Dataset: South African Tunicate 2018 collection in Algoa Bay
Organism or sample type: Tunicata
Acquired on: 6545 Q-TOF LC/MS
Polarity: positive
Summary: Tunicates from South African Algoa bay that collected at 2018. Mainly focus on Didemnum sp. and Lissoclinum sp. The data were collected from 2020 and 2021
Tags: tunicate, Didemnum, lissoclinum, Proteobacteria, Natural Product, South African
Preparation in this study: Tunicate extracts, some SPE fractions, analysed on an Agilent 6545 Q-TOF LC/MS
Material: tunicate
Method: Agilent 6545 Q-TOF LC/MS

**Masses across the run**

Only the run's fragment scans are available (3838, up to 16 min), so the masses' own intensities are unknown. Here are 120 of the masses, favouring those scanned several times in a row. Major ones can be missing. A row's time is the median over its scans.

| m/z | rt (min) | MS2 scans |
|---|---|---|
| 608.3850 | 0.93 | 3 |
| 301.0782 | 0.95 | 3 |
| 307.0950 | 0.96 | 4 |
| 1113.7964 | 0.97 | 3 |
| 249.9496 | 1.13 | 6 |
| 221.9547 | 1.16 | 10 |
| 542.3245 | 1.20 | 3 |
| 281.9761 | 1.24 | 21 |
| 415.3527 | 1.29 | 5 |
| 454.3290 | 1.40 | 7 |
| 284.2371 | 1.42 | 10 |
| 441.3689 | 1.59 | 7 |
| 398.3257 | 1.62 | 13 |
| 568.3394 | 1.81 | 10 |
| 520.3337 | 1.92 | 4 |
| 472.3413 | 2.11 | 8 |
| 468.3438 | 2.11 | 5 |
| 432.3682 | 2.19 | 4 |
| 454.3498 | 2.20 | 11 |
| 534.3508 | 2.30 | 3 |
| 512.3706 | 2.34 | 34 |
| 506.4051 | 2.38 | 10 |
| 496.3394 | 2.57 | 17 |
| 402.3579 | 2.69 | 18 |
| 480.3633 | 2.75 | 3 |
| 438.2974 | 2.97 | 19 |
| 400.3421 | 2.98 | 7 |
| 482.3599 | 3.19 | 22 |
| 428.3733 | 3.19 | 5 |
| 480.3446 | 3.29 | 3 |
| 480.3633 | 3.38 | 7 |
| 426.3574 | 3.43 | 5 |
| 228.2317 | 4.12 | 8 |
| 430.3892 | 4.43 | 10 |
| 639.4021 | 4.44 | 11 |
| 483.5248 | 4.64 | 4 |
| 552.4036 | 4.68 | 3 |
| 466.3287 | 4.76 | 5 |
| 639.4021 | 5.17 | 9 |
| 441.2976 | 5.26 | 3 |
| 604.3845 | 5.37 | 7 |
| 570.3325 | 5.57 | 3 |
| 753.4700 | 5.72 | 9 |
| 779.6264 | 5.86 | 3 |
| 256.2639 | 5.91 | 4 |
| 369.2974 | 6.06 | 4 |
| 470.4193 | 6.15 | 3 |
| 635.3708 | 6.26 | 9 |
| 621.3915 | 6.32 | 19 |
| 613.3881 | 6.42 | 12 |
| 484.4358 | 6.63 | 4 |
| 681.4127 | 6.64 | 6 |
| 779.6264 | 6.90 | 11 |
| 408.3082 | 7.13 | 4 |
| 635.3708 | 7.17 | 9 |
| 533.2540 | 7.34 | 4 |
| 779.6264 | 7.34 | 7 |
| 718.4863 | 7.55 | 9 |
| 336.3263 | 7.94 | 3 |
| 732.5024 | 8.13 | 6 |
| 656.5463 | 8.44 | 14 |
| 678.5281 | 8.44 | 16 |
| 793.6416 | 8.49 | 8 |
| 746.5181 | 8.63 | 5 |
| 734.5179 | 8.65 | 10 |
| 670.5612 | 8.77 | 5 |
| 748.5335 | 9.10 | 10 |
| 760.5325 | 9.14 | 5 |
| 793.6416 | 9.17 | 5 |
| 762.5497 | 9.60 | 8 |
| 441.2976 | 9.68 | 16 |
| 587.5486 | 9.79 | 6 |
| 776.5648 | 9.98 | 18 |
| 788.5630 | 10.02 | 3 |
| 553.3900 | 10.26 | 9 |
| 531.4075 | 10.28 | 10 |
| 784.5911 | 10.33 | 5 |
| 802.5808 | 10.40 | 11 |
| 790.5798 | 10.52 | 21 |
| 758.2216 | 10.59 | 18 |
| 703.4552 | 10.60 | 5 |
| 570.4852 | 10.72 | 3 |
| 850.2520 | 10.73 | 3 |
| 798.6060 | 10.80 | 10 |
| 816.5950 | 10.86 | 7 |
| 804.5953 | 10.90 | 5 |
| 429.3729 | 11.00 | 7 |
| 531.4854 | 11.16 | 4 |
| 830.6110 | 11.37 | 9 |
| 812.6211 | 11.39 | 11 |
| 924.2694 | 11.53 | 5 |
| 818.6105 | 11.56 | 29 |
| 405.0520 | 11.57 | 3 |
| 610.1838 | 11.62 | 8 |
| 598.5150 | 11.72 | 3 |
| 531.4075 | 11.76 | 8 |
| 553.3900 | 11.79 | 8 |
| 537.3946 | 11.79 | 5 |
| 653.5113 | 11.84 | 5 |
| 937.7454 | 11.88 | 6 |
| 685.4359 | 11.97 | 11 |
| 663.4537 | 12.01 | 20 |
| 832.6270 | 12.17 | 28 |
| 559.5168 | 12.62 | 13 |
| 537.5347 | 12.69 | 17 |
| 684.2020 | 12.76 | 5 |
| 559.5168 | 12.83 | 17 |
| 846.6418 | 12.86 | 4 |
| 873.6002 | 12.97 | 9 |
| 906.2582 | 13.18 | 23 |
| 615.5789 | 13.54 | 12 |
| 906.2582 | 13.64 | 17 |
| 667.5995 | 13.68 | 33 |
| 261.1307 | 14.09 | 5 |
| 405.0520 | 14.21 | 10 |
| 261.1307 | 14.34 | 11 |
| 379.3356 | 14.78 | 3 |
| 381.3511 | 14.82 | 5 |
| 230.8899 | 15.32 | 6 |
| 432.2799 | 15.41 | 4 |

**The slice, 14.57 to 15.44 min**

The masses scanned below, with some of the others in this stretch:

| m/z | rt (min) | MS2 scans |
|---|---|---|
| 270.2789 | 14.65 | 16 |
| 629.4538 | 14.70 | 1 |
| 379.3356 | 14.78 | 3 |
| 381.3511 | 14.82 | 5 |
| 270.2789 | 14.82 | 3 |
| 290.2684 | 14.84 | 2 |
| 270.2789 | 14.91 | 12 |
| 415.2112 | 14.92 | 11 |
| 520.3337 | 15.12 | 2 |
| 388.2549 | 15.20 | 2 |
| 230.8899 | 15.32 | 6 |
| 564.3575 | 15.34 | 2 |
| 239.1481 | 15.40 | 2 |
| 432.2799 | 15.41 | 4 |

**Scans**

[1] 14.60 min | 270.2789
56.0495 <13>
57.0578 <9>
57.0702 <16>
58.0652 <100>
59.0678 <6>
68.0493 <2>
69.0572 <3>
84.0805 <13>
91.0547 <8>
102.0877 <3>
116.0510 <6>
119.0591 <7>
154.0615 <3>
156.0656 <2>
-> Composition C17H36NO+; not identified further.
Annotated peaks:
- 84.0805: C5H10N+
- 58.0652: C3H8N+
- 57.0702: C4H9+
- 56.0495: C3H6N+

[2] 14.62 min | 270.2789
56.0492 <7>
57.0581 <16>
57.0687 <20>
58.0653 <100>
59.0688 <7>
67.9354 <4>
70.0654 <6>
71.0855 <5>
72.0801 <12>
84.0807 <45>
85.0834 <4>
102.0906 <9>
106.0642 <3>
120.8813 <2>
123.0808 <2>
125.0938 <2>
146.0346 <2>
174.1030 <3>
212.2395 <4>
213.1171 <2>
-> Composition C17H36NO+; not identified further.
Annotated peaks:
- 102.0906: C5H12NO+
- 84.0807: C5H10N+
- 72.0801: C4H10N+
- 71.0855: C5H11+
- 70.0654: C4H8N+
- 58.0653: C3H8N+
- 56.0492: C3H6N+

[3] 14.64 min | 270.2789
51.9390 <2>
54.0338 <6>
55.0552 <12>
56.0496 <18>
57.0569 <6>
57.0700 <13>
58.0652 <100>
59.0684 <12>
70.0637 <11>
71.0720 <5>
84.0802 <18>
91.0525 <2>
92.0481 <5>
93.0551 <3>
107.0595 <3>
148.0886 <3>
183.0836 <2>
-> Composition C17H36NO+; not identified further.
Annotated peaks:
- 84.0802: C5H10N+
- 58.0652: C3H8N+
- 57.0700: C4H9+
- 56.0496: C3H6N+
- 55.0552: C4H7+
- 54.0338: C3H4N+

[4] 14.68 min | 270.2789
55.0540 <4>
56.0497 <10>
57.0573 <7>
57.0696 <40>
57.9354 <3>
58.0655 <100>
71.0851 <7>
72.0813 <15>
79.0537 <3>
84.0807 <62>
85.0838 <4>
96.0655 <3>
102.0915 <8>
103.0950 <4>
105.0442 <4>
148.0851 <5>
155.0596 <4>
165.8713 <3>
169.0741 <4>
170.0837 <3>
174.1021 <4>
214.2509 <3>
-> Composition C17H36NO+; not identified further.
Annotated peaks:
- 102.0915: C5H12NO+
- 84.0807: C5H10N+
- 72.0813: C4H10N+
- 71.0851: C5H11+
- 58.0655: C3H8N+
- 57.0696: C4H9+
- 56.0497: C3H6N+
- 55.0540: C4H7+

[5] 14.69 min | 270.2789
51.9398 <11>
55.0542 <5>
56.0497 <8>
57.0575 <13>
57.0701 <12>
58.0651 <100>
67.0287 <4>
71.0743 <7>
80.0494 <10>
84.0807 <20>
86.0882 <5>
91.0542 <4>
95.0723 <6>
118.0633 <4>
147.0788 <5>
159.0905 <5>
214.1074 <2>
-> Composition C17H36NO+; not identified further.
Annotated peaks:
- 84.0807: C5H10N+
- 58.0651: C3H8N+
- 57.0701: C4H9+
- 56.0497: C3H6N+
- 55.0542: C4H7+

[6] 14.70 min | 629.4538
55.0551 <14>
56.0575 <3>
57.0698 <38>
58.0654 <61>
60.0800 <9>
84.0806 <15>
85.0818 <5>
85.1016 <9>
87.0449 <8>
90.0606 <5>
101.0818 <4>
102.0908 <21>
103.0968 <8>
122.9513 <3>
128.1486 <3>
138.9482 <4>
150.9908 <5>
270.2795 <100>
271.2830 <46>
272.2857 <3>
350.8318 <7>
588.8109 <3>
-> Small ions: 87.0449 C4H7O2+, 85.1016 C6H13+, 84.0806 C5H10N+, 60.0800 C3H10N+, 58.0654 C3H8N+, 57.0698 C4H9+.

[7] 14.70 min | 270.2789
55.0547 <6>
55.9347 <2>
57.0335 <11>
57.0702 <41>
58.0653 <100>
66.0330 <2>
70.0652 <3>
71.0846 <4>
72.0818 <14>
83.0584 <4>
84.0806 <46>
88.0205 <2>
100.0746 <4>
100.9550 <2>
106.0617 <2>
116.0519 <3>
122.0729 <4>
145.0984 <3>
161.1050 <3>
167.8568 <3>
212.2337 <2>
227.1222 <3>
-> Composition C17H36NO+; not identified further.
Annotated peaks:
- 84.0806: C5H10N+
- 58.0653: C3H8N+
- 57.0702: C4H9+
- 57.0335: C3H5O+
- 55.0547: C4H7+

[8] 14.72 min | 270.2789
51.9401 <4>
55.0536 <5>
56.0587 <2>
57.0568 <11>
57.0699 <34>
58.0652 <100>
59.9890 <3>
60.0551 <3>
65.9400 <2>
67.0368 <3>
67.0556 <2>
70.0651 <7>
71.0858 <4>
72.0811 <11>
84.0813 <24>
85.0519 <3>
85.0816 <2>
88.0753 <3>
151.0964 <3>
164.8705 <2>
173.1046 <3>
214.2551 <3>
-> Composition C17H36NO+; not identified further.
Annotated peaks:
- 84.0813: C5H10N+
- 72.0811: C4H10N+
- 71.0858: C5H11+
- 70.0651: C4H8N+
- 58.0652: C3H8N+
- 57.0699: C4H9+
- 55.0536: C4H7+

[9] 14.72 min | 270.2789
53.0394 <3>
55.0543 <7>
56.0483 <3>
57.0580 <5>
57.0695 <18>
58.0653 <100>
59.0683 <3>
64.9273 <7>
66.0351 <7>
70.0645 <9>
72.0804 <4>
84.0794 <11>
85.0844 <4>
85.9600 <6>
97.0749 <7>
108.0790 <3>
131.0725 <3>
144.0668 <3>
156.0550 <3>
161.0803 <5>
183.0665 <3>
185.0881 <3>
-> Composition C17H36NO+; not identified further.
Annotated peaks:
- 70.0645: C4H8N+
- 58.0653: C3H8N+
- 57.0695: C4H9+
- 55.0543: C4H7+

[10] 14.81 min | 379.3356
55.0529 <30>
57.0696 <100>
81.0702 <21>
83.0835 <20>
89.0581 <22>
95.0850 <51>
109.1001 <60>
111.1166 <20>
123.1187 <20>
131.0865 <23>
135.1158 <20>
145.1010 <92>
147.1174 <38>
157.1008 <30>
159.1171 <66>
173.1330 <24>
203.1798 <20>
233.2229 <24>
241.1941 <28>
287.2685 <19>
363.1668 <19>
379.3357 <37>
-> Composition C28H43+; not identified further.
Annotated peaks:
- 379.3357: precursor
- 241.1941: C18H25+
- 203.1798: C15H23+
- 173.1330: C13H17+
- 159.1171: C12H15+
- 157.1008: C12H13+
- 147.1174: C11H15+
- 145.1010: C11H13+
- 135.1158: C10H15+
- 111.1166: C8H15+
- 109.1001: C8H13+
- 95.0850: C7H11+
- 81.0702: C6H9+
- 57.0696: C4H9+
Ranked candidates:
- Ergosterol, CC(C)C(C)C=CC(C)C1CCC2C3=CC=C4CC(O)CCC4(C)C3CCC21C as [M+H-H2O]+, p=0.18
- CC(C)C(C)C=CC(C)C1CCC2C3C=CC4=CC=CCC4(C)C3CCC12C as [M+H]+, p=0.13
- ergosta-7,22-diene-3beta,6beta-diol, CC(C)C(C)C=CC(C)C1CCC2C3=CC(O)C4CC(O)CCC4(C)C3CCC21C as [M+H-2H2O]+, p=0.11
- Vitamin D2, C=C1CCC(O)CC1=CC=C1CCCC2(C)C1CCC2C(C)C=CC(C)C(C)C as [M+H-H2O]+, p=0.05
- other, p=0.53

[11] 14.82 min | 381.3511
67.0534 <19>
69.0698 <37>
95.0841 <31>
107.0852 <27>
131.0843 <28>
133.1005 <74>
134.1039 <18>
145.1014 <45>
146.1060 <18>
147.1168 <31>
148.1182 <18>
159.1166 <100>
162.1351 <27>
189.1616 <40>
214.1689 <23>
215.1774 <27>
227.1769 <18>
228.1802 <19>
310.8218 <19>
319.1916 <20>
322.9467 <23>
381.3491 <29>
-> Tentative composition C28H45+.

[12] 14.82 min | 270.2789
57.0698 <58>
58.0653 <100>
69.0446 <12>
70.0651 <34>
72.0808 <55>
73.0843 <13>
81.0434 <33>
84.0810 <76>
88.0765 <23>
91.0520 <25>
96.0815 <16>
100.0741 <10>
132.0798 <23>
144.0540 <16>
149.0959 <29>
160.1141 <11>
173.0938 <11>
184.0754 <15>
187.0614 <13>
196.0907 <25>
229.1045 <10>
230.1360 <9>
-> Composition C17H36NO+; not identified further.
Annotated peaks:
- 96.0815: C6H10N+
- 88.0765: C4H10NO+
- 84.0810: C5H10N+
- 72.0808: C4H10N+
- 70.0651: C4H8N+
- 58.0653: C3H8N+
- 57.0698: C4H9+

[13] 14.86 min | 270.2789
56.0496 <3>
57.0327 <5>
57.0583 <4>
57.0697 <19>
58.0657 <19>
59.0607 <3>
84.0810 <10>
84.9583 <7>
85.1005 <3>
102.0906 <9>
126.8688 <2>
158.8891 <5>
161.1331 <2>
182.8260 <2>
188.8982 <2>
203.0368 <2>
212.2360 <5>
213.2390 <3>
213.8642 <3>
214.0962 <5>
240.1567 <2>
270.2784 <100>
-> Composition C17H36NO+; not identified further.
Annotated peaks:
- 270.2784: precursor
- 212.2360: C14H30N+ (loss of C3H6O)
- 102.0906: C5H12NO+
- 85.1005: C6H13+
- 84.0810: C5H10N+
- 58.0657: C3H8N+
- 57.0697: C4H9+
- 57.0327: C3H5O+
- 56.0496: C3H6N+

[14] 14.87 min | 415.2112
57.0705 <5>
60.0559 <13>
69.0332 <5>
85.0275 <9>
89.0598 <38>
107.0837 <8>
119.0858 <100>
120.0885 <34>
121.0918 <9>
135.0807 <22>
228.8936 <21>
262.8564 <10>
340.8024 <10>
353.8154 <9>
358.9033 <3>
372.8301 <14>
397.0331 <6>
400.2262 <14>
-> Composition C24H31O6+; not identified further.
Annotated peaks:
- 135.0807: C9H11O+
- 119.0858: C9H11+
- 85.0275: C4H5O2+
- 69.0332: C4H5O+
- 57.0705: C4H9+
Ranked candidates for C24H30O6 [M+H]+:
- Austinoneol, C=C1C2(C)CC3=C(C)C4(C=CC(=O)OC4(C)C)CCC3(C)C1(C(=O)OC)C(=O)C2O, p=0.15
- other, p=0.85

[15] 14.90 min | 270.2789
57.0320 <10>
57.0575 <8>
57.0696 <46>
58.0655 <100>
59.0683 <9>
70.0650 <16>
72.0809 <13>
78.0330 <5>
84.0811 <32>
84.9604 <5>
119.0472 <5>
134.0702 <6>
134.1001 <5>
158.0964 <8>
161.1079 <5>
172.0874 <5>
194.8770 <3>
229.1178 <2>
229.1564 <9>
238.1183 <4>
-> Composition C17H36NO+; not identified further.
Annotated peaks:
- 84.0811: C5H10N+
- 72.0809: C4H10N+
- 70.0650: C4H8N+
- 58.0655: C3H8N+
- 57.0696: C4H9+

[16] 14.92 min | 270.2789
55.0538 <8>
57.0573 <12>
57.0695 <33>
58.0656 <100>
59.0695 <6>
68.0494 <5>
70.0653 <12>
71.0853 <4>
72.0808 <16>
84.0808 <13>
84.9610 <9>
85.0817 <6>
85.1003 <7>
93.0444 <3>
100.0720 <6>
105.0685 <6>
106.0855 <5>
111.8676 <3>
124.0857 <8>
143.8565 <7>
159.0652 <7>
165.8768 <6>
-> Composition C17H36NO+; not identified further.
Annotated peaks:
- 85.1003: C6H13+
- 84.0808: C5H10N+
- 72.0808: C4H10N+
- 70.0653: C4H8N+
- 68.0494: C4H6N+
- 58.0656: C3H8N+
- 57.0695: C4H9+
- 55.0538: C4H7+

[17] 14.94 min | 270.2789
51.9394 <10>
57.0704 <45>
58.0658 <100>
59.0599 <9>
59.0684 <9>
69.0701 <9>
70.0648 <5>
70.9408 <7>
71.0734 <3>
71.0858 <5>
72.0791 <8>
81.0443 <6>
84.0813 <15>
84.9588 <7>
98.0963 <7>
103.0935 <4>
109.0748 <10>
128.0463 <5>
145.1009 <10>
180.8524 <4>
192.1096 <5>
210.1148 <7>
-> Composition C17H36NO+; not identified further.
Annotated peaks:
- 98.0963: C6H12N+
- 84.0813: C5H10N+
- 71.0858: C5H11+
- 70.0648: C4H8N+
- 69.0701: C5H9+
- 58.0658: C3H8N+
- 57.0704: C4H9+

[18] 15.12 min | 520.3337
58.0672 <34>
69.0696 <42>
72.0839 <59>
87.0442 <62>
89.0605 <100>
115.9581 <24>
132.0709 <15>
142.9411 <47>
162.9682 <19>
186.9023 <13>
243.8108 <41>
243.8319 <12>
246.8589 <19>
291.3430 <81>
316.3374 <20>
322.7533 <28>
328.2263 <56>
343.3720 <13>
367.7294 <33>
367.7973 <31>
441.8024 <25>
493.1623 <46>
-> Likely undecaethylene glycol, OCCOCCOCCOCCOCCOCCOCCOCCOCCOCCOCCO (C22H46O12, [M+NH4]+). Some main peaks are unassigned, so the spectrum may be mixed.

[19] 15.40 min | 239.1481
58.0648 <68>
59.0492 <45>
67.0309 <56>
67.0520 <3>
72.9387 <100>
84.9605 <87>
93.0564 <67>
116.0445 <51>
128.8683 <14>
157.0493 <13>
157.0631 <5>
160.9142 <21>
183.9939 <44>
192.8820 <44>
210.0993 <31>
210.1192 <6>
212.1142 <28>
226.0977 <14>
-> Small ions: 59.0492 C3H7O+, 58.0648 C3H8N+.

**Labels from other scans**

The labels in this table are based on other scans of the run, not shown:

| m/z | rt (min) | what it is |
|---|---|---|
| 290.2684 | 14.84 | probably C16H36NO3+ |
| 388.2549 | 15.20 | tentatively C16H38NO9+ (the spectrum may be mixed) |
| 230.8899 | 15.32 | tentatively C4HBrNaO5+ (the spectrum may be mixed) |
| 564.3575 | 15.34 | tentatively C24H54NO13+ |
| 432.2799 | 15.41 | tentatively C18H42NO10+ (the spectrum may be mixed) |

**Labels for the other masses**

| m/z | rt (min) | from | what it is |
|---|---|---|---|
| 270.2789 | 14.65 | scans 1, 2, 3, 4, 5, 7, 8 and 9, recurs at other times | C17H36NO+ (perhaps background, or a peak's tail) |
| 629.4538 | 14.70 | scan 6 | unlabelled |
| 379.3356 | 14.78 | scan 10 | C28H43+ |
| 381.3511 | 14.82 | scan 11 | tentatively C28H45+ |
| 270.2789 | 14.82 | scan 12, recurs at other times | C17H36NO+ (perhaps background, or a peak's tail) |
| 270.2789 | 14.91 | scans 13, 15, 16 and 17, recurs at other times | C17H36NO+ (perhaps background, or a peak's tail) |
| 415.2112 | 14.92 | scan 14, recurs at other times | C24H31O6+ (perhaps background, or a peak's tail) |
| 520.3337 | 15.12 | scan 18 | likely undecaethylene glycol, C22H46O12 [M+NH4]+ (the spectrum may be mixed), usually a lab contaminant |
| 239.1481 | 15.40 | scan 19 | unlabelled |